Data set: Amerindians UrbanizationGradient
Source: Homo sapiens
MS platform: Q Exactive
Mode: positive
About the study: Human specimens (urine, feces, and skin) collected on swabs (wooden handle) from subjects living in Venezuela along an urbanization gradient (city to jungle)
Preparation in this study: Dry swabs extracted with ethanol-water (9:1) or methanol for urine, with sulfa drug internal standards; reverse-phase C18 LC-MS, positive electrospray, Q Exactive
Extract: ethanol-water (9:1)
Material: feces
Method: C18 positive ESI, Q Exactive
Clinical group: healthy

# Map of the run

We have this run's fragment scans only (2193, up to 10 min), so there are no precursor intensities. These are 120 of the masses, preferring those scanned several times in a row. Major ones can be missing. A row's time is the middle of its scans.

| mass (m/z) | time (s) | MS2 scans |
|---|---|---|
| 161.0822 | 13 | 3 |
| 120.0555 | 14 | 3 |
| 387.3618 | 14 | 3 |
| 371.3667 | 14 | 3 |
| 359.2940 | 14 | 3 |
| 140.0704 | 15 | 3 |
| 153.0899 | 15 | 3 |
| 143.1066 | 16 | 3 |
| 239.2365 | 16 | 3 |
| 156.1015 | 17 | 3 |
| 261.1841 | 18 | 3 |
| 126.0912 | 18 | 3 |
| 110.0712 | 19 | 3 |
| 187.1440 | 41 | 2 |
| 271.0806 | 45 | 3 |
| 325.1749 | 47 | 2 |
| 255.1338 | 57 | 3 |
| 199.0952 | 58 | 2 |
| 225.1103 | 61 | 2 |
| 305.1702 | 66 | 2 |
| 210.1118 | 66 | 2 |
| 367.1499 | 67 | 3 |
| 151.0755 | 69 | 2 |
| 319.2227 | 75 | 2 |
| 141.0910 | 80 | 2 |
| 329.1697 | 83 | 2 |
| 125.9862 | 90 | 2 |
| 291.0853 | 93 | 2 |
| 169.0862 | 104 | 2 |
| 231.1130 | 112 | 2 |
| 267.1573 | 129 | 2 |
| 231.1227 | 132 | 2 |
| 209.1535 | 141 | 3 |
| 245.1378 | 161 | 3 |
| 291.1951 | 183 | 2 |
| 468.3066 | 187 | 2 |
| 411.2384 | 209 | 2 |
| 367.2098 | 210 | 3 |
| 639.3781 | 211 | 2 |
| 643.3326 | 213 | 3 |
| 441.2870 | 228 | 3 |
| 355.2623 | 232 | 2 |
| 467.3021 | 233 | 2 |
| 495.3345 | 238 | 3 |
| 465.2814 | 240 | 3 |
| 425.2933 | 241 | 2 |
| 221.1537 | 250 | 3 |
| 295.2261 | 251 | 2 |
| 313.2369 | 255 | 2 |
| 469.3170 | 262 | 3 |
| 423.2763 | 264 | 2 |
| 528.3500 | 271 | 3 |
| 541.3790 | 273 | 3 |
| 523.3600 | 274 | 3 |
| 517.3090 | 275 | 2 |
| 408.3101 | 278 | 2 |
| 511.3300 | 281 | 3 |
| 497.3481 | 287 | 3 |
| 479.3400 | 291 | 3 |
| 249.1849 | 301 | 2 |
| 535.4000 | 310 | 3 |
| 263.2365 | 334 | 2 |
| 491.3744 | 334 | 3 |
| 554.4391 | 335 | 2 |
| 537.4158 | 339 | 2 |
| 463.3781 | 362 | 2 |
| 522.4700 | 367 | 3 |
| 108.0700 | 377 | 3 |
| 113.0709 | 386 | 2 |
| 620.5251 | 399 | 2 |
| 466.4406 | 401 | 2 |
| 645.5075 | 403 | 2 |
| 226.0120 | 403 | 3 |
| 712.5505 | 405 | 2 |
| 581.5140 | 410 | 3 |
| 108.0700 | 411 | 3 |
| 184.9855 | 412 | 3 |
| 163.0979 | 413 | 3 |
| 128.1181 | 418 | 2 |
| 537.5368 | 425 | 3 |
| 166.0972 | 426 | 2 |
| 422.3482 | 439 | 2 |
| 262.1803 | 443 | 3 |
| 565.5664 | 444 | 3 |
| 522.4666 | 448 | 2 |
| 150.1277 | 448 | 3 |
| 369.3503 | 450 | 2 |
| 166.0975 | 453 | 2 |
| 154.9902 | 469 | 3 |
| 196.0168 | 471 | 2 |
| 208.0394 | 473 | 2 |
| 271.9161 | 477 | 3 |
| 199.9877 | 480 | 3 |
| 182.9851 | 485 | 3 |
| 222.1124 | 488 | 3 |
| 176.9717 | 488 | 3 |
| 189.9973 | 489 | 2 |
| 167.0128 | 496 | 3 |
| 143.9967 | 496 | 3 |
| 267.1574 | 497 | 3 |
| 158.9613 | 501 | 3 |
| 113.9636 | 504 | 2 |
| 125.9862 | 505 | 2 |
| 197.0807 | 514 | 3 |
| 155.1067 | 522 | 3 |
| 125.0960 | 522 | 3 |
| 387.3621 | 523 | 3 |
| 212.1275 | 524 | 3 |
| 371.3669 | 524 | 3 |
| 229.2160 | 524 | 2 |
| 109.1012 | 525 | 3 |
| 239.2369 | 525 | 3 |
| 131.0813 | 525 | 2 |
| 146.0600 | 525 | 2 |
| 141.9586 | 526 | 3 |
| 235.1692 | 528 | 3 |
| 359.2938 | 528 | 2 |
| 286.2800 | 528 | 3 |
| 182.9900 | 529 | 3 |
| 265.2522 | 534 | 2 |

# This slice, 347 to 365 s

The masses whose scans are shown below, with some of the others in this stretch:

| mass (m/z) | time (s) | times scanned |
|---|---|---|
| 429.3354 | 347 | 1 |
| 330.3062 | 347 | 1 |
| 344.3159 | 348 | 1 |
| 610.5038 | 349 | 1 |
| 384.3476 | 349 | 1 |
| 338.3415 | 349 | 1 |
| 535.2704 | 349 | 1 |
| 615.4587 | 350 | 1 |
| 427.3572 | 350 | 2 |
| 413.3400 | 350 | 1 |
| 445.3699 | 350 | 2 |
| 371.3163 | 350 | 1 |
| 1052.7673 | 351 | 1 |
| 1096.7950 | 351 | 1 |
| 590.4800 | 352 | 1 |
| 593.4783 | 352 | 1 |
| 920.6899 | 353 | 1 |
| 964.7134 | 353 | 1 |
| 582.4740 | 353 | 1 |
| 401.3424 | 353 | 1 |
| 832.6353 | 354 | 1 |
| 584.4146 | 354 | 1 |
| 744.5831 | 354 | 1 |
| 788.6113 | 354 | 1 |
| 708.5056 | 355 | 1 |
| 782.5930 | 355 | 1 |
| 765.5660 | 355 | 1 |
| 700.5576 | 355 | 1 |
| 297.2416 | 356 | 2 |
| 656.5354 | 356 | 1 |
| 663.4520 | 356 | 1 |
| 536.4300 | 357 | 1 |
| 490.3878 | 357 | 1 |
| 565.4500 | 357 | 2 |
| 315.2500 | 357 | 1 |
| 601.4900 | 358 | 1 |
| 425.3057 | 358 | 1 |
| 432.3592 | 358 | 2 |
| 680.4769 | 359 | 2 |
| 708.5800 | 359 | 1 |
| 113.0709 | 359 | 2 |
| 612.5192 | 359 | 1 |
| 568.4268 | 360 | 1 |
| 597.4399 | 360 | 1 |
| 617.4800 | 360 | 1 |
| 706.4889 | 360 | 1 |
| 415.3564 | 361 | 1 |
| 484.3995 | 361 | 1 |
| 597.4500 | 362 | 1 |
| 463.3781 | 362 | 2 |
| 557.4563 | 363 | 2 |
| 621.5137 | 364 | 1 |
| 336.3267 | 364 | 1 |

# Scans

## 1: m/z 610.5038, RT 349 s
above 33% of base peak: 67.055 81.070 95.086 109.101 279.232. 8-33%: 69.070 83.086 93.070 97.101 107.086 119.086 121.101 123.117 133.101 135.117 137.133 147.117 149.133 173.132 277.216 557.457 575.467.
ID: A weak lead: FA 36:4;O4, C36H64O6, [M+NH4]+. Estimated probability 0.52.
Fragment ions: 575.467 C36H63O5+ loss of H2O + NH3 | 557.457 C36H61O4+ loss of 2 H2O + NH3 | 279.232 C18H31O2+ | 277.216 C18H29O2+ | 173.132 C13H17+ | 149.133 C11H17+ | 147.117 C11H15+ | 137.133 C10H17+ | 123.117 C9H15+ | 119.086 C9H11+ | 109.101 C8H13+ | 107.086 C8H11+ | 97.101 C7H13+ | 95.086 C7H11+ | 93.070 C7H9+ | 83.086 C6H11+ | 81.070 C6H9+ | 69.070 C5H9+ | 67.055 C5H7+

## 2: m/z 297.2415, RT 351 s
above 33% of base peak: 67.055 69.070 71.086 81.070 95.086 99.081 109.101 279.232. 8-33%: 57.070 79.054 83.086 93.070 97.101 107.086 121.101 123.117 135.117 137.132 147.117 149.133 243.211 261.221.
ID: The ion is C18H33O3+. Estimated probability 1.00.
Fragment ions: 279.232 C18H31O2+ loss of H2O | 261.221 C18H29O+ loss of 2 H2O | 243.211 C18H27+ loss of 3 H2O | 149.133 C11H17+ | 147.117 C11H15+ | 137.132 C10H17+ | 123.117 C9H15+ | 109.101 C8H13+ | 107.086 C8H11+ | 99.081 C6H11O+ | 97.101 C7H13+ | 95.086 C7H11+ | 93.070 C7H9+ | 83.086 C6H11+ | 81.070 C6H9+ | 79.054 C6H7+ | 71.086 C5H11+ | 69.070 C5H9+ | 67.055 C5H7+ | 57.070 C4H9+

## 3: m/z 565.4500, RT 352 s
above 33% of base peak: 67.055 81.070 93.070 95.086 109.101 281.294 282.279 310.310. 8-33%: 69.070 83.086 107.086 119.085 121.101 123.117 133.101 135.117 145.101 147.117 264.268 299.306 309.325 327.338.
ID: Fragments with one fitting formula: 147.117 C11H15+, 145.101 C11H13+, 123.117 C9H15+, 119.085 C9H11+, 109.101 C8H13+, 107.086 C8H11+, 95.086 C7H11+, 93.070 C7H9+, 83.086 C6H11+, 81.070 C6H9+, 69.070 C5H9+, 67.055 C5H7+.

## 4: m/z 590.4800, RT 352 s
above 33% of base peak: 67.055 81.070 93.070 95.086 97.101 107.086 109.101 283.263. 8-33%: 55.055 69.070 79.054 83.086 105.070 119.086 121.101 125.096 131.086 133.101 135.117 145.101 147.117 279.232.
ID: Tentative composition C36H64NO5+. Estimated probability 0.54.
Fragment ions: 283.263 C18H35O2+ | 279.232 C18H31O2+ | 147.117 C11H15+ | 145.101 C11H13+ | 131.086 C10H11+ | 125.096 C8H13O+ | 119.086 C9H11+ | 109.101 C8H13+ | 107.086 C8H11+ | 105.070 C8H9+ | 97.101 C7H13+ | 95.086 C7H11+ | 93.070 C7H9+ | 83.086 C6H11+ | 81.070 C6H9+ | 79.054 C6H7+ | 69.070 C5H9+ | 67.055 C5H7+ | 55.055 C4H7+

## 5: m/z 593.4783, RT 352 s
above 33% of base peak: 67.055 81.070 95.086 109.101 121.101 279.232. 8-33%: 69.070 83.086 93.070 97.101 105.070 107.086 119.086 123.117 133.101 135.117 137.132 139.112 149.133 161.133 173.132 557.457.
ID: Comes out with scan 1, and together they fit one molecule, C36H64O6, as [M+NH4]+ there and [M+H]+ here. That would make the ion C36H65O6+.
Fragment ions: 557.457 C36H61O4+ loss of 2 H2O | 279.232 C18H31O2+ | 173.132 C13H17+ | 161.133 C12H17+ | 149.133 C11H17+ | 139.112 C9H15O+ | 137.132 C10H17+ | 123.117 C9H15+ | 119.086 C9H11+ | 109.101 C8H13+ | 107.086 C8H11+ | 105.070 C8H9+ | 97.101 C7H13+ | 95.086 C7H11+ | 93.070 C7H9+ | 83.086 C6H11+ | 81.070 C6H9+ | 69.070 C5H9+ | 67.055 C5H7+

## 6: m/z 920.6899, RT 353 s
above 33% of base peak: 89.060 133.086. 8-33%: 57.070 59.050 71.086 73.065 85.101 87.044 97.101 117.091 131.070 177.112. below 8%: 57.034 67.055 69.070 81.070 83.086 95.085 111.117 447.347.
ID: Tentatively CCCCCCCCCCCCCCCCOCCOCCOCCOCCOCCOCCOCCOCCOCCOCCOCCOCCOCCOCCOCCO or a related isomer (C46H94O16, [M+NH4]+). Estimated probability 0.51. Likely class: Organooxygen compounds. A better scan would help confirm this.
Fragment ions: 447.347 C28H47O4+ | 177.112 C8H17O4+ | 131.070 C6H11O3+ | 117.091 C6H13O2+ | 97.101 C7H13+ | 95.085 C7H11+ | 89.060 C4H9O2+ | 87.044 C4H7O2+ | 85.101 C6H13+ | 83.086 C6H11+ | 81.070 C6H9+ | 73.065 C4H9O+ | 71.086 C5H11+ | 69.070 C5H9+ | 59.050 C3H7O+ | 57.070 C4H9+ | 57.034 C3H5O+
Candidates for C46H94O16 [M+NH4]+, with the chance of each: CCCCCCCCCCCCCCCCOCCOCCOCCOCCOCCOCCOCCOCCOCCOCCOCCOCCOCCOCCOCCO (0.30) | none of these (0.70)

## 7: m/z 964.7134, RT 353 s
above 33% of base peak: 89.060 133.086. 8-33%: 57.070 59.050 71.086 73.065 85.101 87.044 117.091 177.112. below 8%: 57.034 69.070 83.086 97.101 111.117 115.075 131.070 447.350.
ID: Ion C48H102NO17+, likely [M+NH4]+ of C48H98O17; structure open. Estimated probability 0.94.
Fragment ions: 177.112 C8H17O4+ | 131.070 C6H11O3+ | 117.091 C6H13O2+ | 115.075 C6H11O2+ | 97.101 C7H13+ | 89.060 C4H9O2+ | 87.044 C4H7O2+ | 85.101 C6H13+ | 83.086 C6H11+ | 73.065 C4H9O+ | 71.086 C5H11+ | 69.070 C5H9+ | 59.050 C3H7O+ | 57.070 C4H9+ | 57.034 C3H5O+

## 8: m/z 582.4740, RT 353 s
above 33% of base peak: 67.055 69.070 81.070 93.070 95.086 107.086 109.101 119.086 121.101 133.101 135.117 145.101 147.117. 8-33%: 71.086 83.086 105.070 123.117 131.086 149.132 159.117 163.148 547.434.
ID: Ion C34H64NO6+, likely [M+NH4]+ of C34H60O6; structure open. Estimated probability 0.97.
Fragment ions: 547.434 C34H59O5+ loss of H2O + NH3 | 163.148 C12H19+ | 159.117 C12H15+ | 149.132 C11H17+ | 147.117 C11H15+ | 145.101 C11H13+ | 131.086 C10H11+ | 123.117 C9H15+ | 119.086 C9H11+ | 109.101 C8H13+ | 107.086 C8H11+ | 105.070 C8H9+ | 95.086 C7H11+ | 93.070 C7H9+ | 83.086 C6H11+ | 81.070 C6H9+ | 71.086 C5H11+ | 69.070 C5H9+ | 67.055 C5H7+

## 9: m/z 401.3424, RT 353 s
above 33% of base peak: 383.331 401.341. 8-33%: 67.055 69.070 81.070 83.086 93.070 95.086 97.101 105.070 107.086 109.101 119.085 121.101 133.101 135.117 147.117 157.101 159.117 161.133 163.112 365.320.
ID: The ion is C27H45O2+. Estimated probability 0.99. Likely class: Steroids and steroid derivatives.
Fragment ions: 401.341 precursor | 383.331 C27H43O+ loss of H2O | 365.320 C27H41+ loss of 2 H2O | 163.112 C11H15O+ | 161.133 C12H17+ | 159.117 C12H15+ | 157.101 C12H13+ | 147.117 C11H15+ | 119.085 C9H11+ | 109.101 C8H13+ | 107.086 C8H11+ | 105.070 C8H9+ | 97.101 C7H13+ | 95.086 C7H11+ | 93.070 C7H9+ | 83.086 C6H11+ | 81.070 C6H9+ | 69.070 C5H9+ | 67.055 C5H7+

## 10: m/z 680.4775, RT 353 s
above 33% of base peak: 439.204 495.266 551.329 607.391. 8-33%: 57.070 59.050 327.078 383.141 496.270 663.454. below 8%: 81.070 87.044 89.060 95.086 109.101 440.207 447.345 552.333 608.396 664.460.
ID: Likely Tris(2,4-di-tert-butylphenyl)phosphate, CC(C)(C)c1ccc(OP(=O)(Oc2ccc(C(C)(C)C)cc2C(C)(C)C)Oc2ccc(C(C)(C)C)cc2C(C)(C)C)c(C(C)(C)C)c1 (C42H63O4P, [M+NH4]+). Estimated probability 0.84. Likely class: Organic phosphoric acids and derivatives.
Fragment ions: 663.454 C42H64O4P+ loss of NH3 | 607.391 C38H56O4P+ loss of C4H11N | 551.329 C34H48O4P+ | 495.266 C30H40O4P+ | 439.204 C26H32O4P+ | 383.141 C22H24O4P+ | 327.078 C18H16O4P+ | 95.086 C7H11+ | 81.070 C6H9+ | 59.050 C3H7O+ | 57.070 C4H9+ from *C(C)(C)C
Candidates for C42H63O4P [M+NH4]+, with the chance of each: Tris(2,4-di-tert-butylphenyl)phosphate, CC(C)(C)c1ccc(OP(=O)(Oc2ccc(C(C)(C)C)cc2C(C)(C)C)Oc2ccc(C(C)(C)C)cc2C(C)(C)C)c(C(C)(C)C)c1 (0.84) | none of these (0.16)

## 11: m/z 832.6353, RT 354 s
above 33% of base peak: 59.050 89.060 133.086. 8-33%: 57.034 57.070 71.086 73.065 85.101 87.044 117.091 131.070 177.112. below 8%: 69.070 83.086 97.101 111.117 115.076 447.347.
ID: Tentatively CCCCCCCCCCCCCCCCOCCOCCOCCOCCOCCOCCOCCOCCOCCOCCOCCOCCOCCO or a related isomer (C42H86O14, [M+NH4]+). Estimated probability 0.54. Likely class: Organooxygen compounds.
Fragment ions: 447.347 C28H47O4+ | 177.112 C8H17O4+ | 131.070 C6H11O3+ | 117.091 C6H13O2+ | 97.101 C7H13+ | 89.060 C4H9O2+ | 87.044 C4H7O2+ | 85.101 C6H13+ | 83.086 C6H11+ | 73.065 C4H9O+ | 71.086 C5H11+ | 69.070 C5H9+ | 59.050 C3H7O+ | 57.070 C4H9+ | 57.034 C3H5O+

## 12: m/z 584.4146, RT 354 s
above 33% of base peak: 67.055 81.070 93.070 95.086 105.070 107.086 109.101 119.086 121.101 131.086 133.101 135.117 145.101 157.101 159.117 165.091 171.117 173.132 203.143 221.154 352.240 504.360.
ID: Fragments with one fitting formula: 173.132 C13H17+, 171.117 C13H15+, 159.117 C12H15+, 157.101 C12H13+, 145.101 C11H13+, 131.086 C10H11+, 119.086 C9H11+, 109.101 C8H13+, 107.086 C8H11+, 105.070 C8H9+, 95.086 C7H11+, 93.070 C7H9+, 81.070 C6H9+, 67.055 C5H7+.

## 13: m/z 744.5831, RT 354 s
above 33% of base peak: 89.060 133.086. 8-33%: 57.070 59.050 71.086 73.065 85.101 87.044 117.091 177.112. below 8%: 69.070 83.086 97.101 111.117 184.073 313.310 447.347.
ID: Ion C38H82NO12+, likely [M+NH4]+ of C38H78O12; structure open. Estimated probability 0.98. Likely class: Organooxygen compounds.
Fragment ions: 177.112 C8H17O4+ | 117.091 C6H13O2+ | 97.101 C7H13+ | 89.060 C4H9O2+ | 87.044 C4H7O2+ | 85.101 C6H13+ | 83.086 C6H11+ | 73.065 C4H9O+ | 71.086 C5H11+ | 69.070 C5H9+ | 59.050 C3H7O+ | 57.070 C4H9+
Candidates for C38H78O12 [M+NH4]+, with the chance of each: CCCCCCCCCCCCCCCCOCCOCCOCCOCCOCCOCCOCCOCCOCCOCCOCCO (0.44) | none of these (0.56)

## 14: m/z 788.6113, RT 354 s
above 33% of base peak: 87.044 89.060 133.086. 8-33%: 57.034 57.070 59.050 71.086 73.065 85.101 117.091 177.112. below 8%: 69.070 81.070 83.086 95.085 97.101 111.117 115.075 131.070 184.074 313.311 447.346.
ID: Tentatively CCCCCCCCCCCCCCCCOCCOCCOCCOCCOCCOCCOCCOCCOCCOCCOCCOCCO or a related isomer (C40H82O13, [M+NH4]+). Estimated probability 0.51. Likely class: Organooxygen compounds.
Fragment ions: 177.112 C8H17O4+ | 131.070 C6H11O3+ | 117.091 C6H13O2+ | 97.101 C7H13+ | 95.085 C7H11+ | 89.060 C4H9O2+ | 87.044 C4H7O2+ | 85.101 C6H13+ | 83.086 C6H11+ | 81.070 C6H9+ | 73.065 C4H9O+ | 71.086 C5H11+ | 69.070 C5H9+ | 59.050 C3H7O+ | 57.070 C4H9+ | 57.034 C3H5O+
Candidates for C40H82O13 [M+NH4]+, with the chance of each: CCCCCCCCCCCCCCCCOCCOCCOCCOCCOCCOCCOCCOCCOCCOCCOCCOCCO (0.38) | CCCCCCCCC(CCCCCC)COCCOCCOCCOCCOCCOCCOCCOCCOCCOCCOCCOCCO (0.05) | CCCCCCCCCCCCC(CC)COCCOCCOCCOCCOCCOCCOCCOCCOCCOCCOCCOCCO (0.04) | none of these (0.53)

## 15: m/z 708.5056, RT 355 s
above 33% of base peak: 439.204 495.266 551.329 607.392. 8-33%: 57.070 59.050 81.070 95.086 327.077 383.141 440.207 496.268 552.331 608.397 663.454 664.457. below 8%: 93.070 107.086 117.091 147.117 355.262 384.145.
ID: Fragments with one fitting formula: 147.117 C11H15+, 107.086 C8H11+, 95.086 C7H11+, 93.070 C7H9+, 81.070 C6H9+, 59.050 C3H7O+, 57.070 C4H9+. Ranked ion formulas (unconfirmed): C37H76NO7P2+, score 0.09.

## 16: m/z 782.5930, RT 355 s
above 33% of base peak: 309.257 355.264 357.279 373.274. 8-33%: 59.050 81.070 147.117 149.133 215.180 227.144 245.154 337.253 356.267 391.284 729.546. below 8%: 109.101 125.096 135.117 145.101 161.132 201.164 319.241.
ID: Ion C48H80NO7+, likely [M+NH4]+ of C48H76O7; structure open. Estimated probability 0.74.
Fragment ions: 729.546 C48H73O5+ loss of 2 H2O + NH3 | 391.284 C24H39O4+ | 373.274 C24H37O3+ | 357.279 C24H37O2+ | 355.264 C24H35O2+ | 337.253 C24H33O+ | 319.241 C24H31+ | 309.257 C23H33+ | 245.154 C16H21O2+ | 227.144 C16H19O+ | 215.180 C16H23+ | 201.164 C15H21+ | 161.132 C12H17+ | 149.133 C11H17+ | 147.117 C11H15+ | 145.101 C11H13+ | 125.096 C8H13O+ | 109.101 C8H13+ | 81.070 C6H9+ | 59.050 C3H7O+
Candidates for C48H76O7 [M+NH4]+, with the chance of each: CC(CCC(=O)OC1CCC2(C)C(CCC3C2CC(O)C2(C)C(C(C)CCC(=O)O)CCC32)C1)C1CCC2C3CCC4CC(O)CCC4(C)C3CC(=O)C12C (0.35) | CC(CCC(=O)OC1CCC2(C)C(C1)CC(O)C1C2CCC2(C)C(C(C)CCC(=O)O)CCC12)C1CCC2C3C(=O)CC4CC(O)CCC4(C)C3CCC12C (0.06) | none of these (0.59)

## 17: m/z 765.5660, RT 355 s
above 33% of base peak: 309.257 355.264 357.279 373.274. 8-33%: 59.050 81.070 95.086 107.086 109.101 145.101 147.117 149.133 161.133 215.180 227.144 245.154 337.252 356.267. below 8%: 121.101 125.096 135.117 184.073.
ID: Elutes with scan 16, and together they fit one molecule, C48H76O7, as [M+NH4]+ there and [M+H]+ here. So this ion is probably C48H77O7+.
Fragment ions: 373.274 C24H37O3+ | 357.279 C24H37O2+ | 355.264 C24H35O2+ | 337.252 C24H33O+ | 309.257 C23H33+ | 245.154 C16H21O2+ | 227.144 C16H19O+ | 215.180 C16H23+ | 161.133 C12H17+ | 149.133 C11H17+ | 147.117 C11H15+ | 145.101 C11H13+ | 125.096 C8H13O+ | 109.101 C8H13+ | 107.086 C8H11+ | 95.086 C7H11+ | 81.070 C6H9+ | 59.050 C3H7O+
Candidates for C48H76O7 [M+H]+, with the chance of each: CC(CCC(=O)OC1CCC2(C)C(CCC3C2CC(O)C2(C)C(C(C)CCC(=O)O)CCC32)C1)C1CCC2C3CCC4CC(O)CCC4(C)C3CC(=O)C12C (0.29) | CC(CCC(=O)O)C1CCC2C3C(O)CC4CC(OC(=O)CCC(C)C5CCC6C7CCC8CC(O)CCC8(C)C7CC(=O)C56C)CCC4(C)C3CCC12C (in silico) (0.04) | none of these (0.67)

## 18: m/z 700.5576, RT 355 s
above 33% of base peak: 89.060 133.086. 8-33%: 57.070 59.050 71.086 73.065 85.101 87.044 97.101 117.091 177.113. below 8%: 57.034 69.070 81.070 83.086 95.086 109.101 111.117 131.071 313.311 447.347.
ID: Tentatively CCCCCCCCCCCCCCCCOCCOCCOCCOCCOCCOCCOCCOCCOCCOCCO or a related isomer (C36H74O11, [M+NH4]+). Estimated probability 0.52. Likely class: Organooxygen compounds.
Fragment ions: 177.113 C8H17O4+ | 117.091 C6H13O2+ | 97.101 C7H13+ | 95.086 C7H11+ | 89.060 C4H9O2+ | 87.044 C4H7O2+ | 85.101 C6H13+ | 83.086 C6H11+ | 81.070 C6H9+ | 73.065 C4H9O+ | 71.086 C5H11+ | 69.070 C5H9+ | 59.050 C3H7O+ | 57.070 C4H9+
Candidates for C36H74O11 [M+NH4]+, with the chance of each: CCCCCCCCCCCCCCCCOCCOCCOCCOCCOCCOCCOCCOCCOCCOCCO (0.40) | none of these (0.60)

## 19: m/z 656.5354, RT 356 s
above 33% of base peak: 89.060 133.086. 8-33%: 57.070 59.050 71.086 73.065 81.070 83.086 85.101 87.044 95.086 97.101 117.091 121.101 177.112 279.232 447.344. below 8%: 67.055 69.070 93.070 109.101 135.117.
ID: Tentatively CCCCCCCCCCCCCCCCOCCOCCOCCOCCOCCOCCOCCOCCOCCO or a related isomer (C34H70O10, [M+NH4]+). Estimated probability 0.67. Likely class: Organooxygen compounds.
Fragment ions: 279.232 C18H31O2+ | 117.091 C6H13O2+ | 109.101 C8H13+ | 97.101 C7H13+ | 95.086 C7H11+ | 93.070 C7H9+ | 87.044 C4H7O2+ | 85.101 C6H13+ | 83.086 C6H11+ | 81.070 C6H9+ | 73.065 C4H9O+ | 71.086 C5H11+ | 69.070 C5H9+ | 67.055 C5H7+ | 59.050 C3H7O+ | 57.070 C4H9+

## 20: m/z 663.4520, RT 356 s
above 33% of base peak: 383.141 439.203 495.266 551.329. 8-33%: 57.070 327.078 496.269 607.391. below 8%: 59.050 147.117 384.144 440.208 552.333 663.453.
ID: Elutes with scan 10, and the two masses fit one molecule, C42H63O4P, as [M+NH4]+ there and [M+H]+ here. Formula C42H63O4P, ion [M+H]+. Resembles Tris(2,4-di-tert-butylphenyl)phosphate (CC(C)(C)c1ccc(OP(=O)(Oc2ccc(C(C)(C)C)cc2C(C)(C)C)Oc2ccc(C(C)(C)C)cc2C(C)(C)C)c(C(C)(C)C)c1) but not peak for peak; possibly an isomer. (Organic acids and derivatives > Organic phosphoric acids and derivatives).
Fragment ions: 663.453 precursor | 607.391 C38H56O4P+ loss of C4H8 | 551.329 C34H48O4P+ | 495.266 C30H40O4P+ | 439.203 C26H32O4P+ | 383.141 C22H24O4P+ | 327.078 C18H16O4P+

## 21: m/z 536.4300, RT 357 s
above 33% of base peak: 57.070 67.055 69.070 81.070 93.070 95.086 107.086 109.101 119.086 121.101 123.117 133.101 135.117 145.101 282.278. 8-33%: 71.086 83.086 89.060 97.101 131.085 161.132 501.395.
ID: Tentative composition C32H58NO5+. A better scan would help confirm this. Estimated probability 0.87.
Fragment ions: 501.395 C32H53O4+ loss of H2O + NH3 | 282.278 C18H36NO+ | 161.132 C12H17+ | 145.101 C11H13+ | 131.085 C10H11+ | 123.117 C9H15+ | 119.086 C9H11+ | 109.101 C8H13+ | 107.086 C8H11+ | 97.101 C7H13+ | 95.086 C7H11+ | 93.070 C7H9+ | 83.086 C6H11+ | 81.070 C6H9+ | 71.086 C5H11+ | 69.070 C5H9+ | 67.055 C5H7+ | 57.070 C4H9+

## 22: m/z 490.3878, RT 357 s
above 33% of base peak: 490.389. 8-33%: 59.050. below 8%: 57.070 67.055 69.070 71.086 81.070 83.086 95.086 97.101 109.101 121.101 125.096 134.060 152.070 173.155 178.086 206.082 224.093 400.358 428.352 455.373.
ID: Tentative composition C30H52NO4+. Estimated probability 0.53.
Fragment ions: 490.389 precursor | 428.352 C28H46NO2+ loss of C2H6O2 | 400.358 C27H46NO+ loss of C3H6O3 | 224.093 C11H14NO4+ | 206.082 C11H12NO3+ | 178.086 C10H12NO2+ | 173.155 C10H21O2+ | 152.070 C8H10NO2+ | 134.060 C8H8NO+ | 125.096 C8H13O+ | 109.101 C8H13+ | 97.101 C7H13+ | 95.086 C7H11+ | 83.086 C6H11+ | 81.070 C6H9+ | 71.086 C5H11+ | 69.070 C5H9+ | 67.055 C5H7+ | 59.050 C3H7O+ | 57.070 C4H9+

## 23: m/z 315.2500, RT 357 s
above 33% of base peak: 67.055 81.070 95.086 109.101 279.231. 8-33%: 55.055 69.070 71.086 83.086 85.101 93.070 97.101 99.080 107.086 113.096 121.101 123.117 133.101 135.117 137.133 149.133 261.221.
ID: Ion C18H35O4+, likely [M+H]+ of C18H34O4; structure open. Estimated probability 0.93. Likely class: Fatty Acyls.
Fragment ions: 279.231 C18H31O2+ loss of 2 H2O | 261.221 C18H29O+ loss of 3 H2O | 149.133 C11H17+ | 137.133 C10H17+ | 123.117 C9H15+ | 113.096 C7H13O+ | 109.101 C8H13+ | 107.086 C8H11+ | 99.080 C6H11O+ | 97.101 C7H13+ | 95.086 C7H11+ | 93.070 C7H9+ | 85.101 C6H13+ | 83.086 C6H11+ | 81.070 C6H9+ | 71.086 C5H11+ | 69.070 C5H9+ | 67.055 C5H7+ | 55.055 C4H7+

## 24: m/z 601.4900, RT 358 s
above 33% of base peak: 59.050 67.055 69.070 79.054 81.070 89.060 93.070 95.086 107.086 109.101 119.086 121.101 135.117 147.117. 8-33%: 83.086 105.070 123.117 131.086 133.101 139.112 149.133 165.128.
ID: Fragments with one fitting formula: 149.133 C11H17+, 147.117 C11H15+, 131.086 C10H11+, 123.117 C9H15+, 119.086 C9H11+, 109.101 C8H13+, 107.086 C8H11+, 105.070 C8H9+, 95.086 C7H11+, 93.070 C7H9+, 89.060 C4H9O2+, 83.086 C6H11+, 81.070 C6H9+, 79.054 C6H7+, 69.070 C5H9+, 67.055 C5H7+, 59.050 C3H7O+.

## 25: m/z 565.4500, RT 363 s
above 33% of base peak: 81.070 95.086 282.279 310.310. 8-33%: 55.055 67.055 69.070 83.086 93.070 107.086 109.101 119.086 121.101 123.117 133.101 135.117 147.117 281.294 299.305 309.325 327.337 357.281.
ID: Appears at about the same time as scan 8, and together they fit one molecule, C34H60O6, as [M+NH4]+ there and [M+H]+ here. So this ion is probably C34H61O6+.
Fragment ions: 147.117 C11H15+ | 123.117 C9H15+ | 119.086 C9H11+ | 109.101 C8H13+ | 107.086 C8H11+ | 95.086 C7H11+ | 93.070 C7H9+ | 83.086 C6H11+ | 81.070 C6H9+ | 69.070 C5H9+ | 67.055 C5H7+ | 55.055 C4H7+

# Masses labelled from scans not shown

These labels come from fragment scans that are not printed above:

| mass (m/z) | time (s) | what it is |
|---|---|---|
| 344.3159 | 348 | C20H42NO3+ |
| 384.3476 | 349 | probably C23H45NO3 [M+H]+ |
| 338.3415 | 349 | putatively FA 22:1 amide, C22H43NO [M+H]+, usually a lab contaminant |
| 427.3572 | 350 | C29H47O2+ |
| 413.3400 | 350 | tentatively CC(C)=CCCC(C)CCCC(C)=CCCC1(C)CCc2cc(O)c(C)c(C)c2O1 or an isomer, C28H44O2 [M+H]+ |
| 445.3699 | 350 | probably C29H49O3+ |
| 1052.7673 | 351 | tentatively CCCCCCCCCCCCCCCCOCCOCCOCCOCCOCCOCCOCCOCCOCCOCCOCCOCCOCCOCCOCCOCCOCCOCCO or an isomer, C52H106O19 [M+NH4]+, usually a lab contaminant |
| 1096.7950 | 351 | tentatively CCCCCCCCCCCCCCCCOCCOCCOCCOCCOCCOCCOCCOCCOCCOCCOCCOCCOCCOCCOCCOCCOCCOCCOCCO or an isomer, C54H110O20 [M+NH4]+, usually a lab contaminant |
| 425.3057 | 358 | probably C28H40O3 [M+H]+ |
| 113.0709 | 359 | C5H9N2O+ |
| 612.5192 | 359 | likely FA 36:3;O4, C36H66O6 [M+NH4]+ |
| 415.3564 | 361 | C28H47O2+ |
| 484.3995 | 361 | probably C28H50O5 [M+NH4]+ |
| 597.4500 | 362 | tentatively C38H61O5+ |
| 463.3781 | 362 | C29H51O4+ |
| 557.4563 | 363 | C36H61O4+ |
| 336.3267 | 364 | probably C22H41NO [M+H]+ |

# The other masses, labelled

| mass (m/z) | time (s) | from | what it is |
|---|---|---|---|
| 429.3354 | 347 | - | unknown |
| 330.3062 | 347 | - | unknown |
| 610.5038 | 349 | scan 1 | tentatively FA 36:4;O4, C36H64O6 [M+NH4]+ |
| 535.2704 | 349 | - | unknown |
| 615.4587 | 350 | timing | probably [M+Na]+ of the molecule that gives 610.5038 (tentatively FA 36:4;O4) |
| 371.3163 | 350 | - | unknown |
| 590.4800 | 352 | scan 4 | tentatively C36H64NO5+ |
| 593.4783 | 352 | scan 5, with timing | probably [M+H]+ of the molecule that gives 610.5038 (tentatively FA 36:4;O4) |
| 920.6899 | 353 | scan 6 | tentatively CCCCCCCCCCCCCCCCOCCOCCOCCOCCOCCOCCOCCOCCOCCOCCOCCOCCOCCOCCOCCO or an isomer, C46H94O16 [M+NH4]+, usually a lab contaminant |
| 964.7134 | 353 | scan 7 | probably C48H98O17 [M+NH4]+ |
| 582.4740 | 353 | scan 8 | probably C34H60O6 [M+NH4]+ |
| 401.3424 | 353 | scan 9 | C27H45O2+ |
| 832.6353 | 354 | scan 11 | tentatively CCCCCCCCCCCCCCCCOCCOCCOCCOCCOCCOCCOCCOCCOCCOCCOCCOCCOCCO or an isomer, C42H86O14 [M+NH4]+, usually a lab contaminant |
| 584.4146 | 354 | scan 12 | unknown |
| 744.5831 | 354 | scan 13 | probably C38H78O12 [M+NH4]+ |
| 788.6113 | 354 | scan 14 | tentatively CCCCCCCCCCCCCCCCOCCOCCOCCOCCOCCOCCOCCOCCOCCOCCOCCOCCO or an isomer, C40H82O13 [M+NH4]+, usually a lab contaminant |
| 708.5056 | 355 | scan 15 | unknown |
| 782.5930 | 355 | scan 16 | probably C48H76O7 [M+NH4]+ |
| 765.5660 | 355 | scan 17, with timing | probably [M+H]+ of the molecule that gives 782.5930 (C48H76O7) |
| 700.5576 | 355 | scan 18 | tentatively CCCCCCCCCCCCCCCCOCCOCCOCCOCCOCCOCCOCCOCCOCCOCCO or an isomer, C36H74O11 [M+NH4]+, usually a lab contaminant |
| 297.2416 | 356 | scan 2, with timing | probably [M+H-H2O]+ of the molecule that gives 315.2500 (C18H34O4) |
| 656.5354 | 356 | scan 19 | tentatively CCCCCCCCCCCCCCCCOCCOCCOCCOCCOCCOCCOCCOCCOCCO or an isomer, C34H70O10 [M+NH4]+, usually a lab contaminant |
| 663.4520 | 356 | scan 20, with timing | probably [M+H]+ of the molecule that gives 680.4769 (likely Tris(2,4-di-tert-butylphenyl)phosphate), usually a lab contaminant |
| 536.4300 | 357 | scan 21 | tentatively C32H58NO5+ |
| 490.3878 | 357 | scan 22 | tentatively C30H52NO4+ |
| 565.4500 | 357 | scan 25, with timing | probably [M+H]+ of the molecule that gives 582.4740 (C34H60O6) |
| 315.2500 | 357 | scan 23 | probably C18H34O4 [M+H]+ |
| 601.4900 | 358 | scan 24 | unknown |
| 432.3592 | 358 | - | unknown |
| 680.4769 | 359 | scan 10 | likely Tris(2,4-di-tert-butylphenyl)phosphate, C42H63O4P [M+NH4]+, usually a lab contaminant |
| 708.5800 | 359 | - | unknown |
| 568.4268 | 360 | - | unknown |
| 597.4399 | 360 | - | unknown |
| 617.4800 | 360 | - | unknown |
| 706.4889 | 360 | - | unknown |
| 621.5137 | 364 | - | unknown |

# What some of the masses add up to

- At 349 s, 3 masses probably come from one molecule, tentatively FA 36:4;O4 (C36H64O6): 610.5038 [M+NH4]+, 593.4783 [M+H]+ and 615.4587 [M+Na]+.
- At 353 s, 2 masses probably come from one molecule, C34H60O6: 582.4740 [M+NH4]+ and 565.4500 [M+H]+.
- At 355 s, 2 masses probably come from one molecule, C48H76O7: 782.5930 [M+NH4]+ and 765.5660 [M+H]+.
- At 357 s, 2 masses probably come from one molecule, C18H34O4: 315.2500 [M+H]+ and 297.2416 [M+H-H2O]+.
- At 359 s, 2 masses probably come from one molecule, likely Tris(2,4-di-tert-butylphenyl)phosphate (C42H63O4P), usually a lab contaminant: 680.4769 [M+NH4]+ and 663.4520 [M+H]+.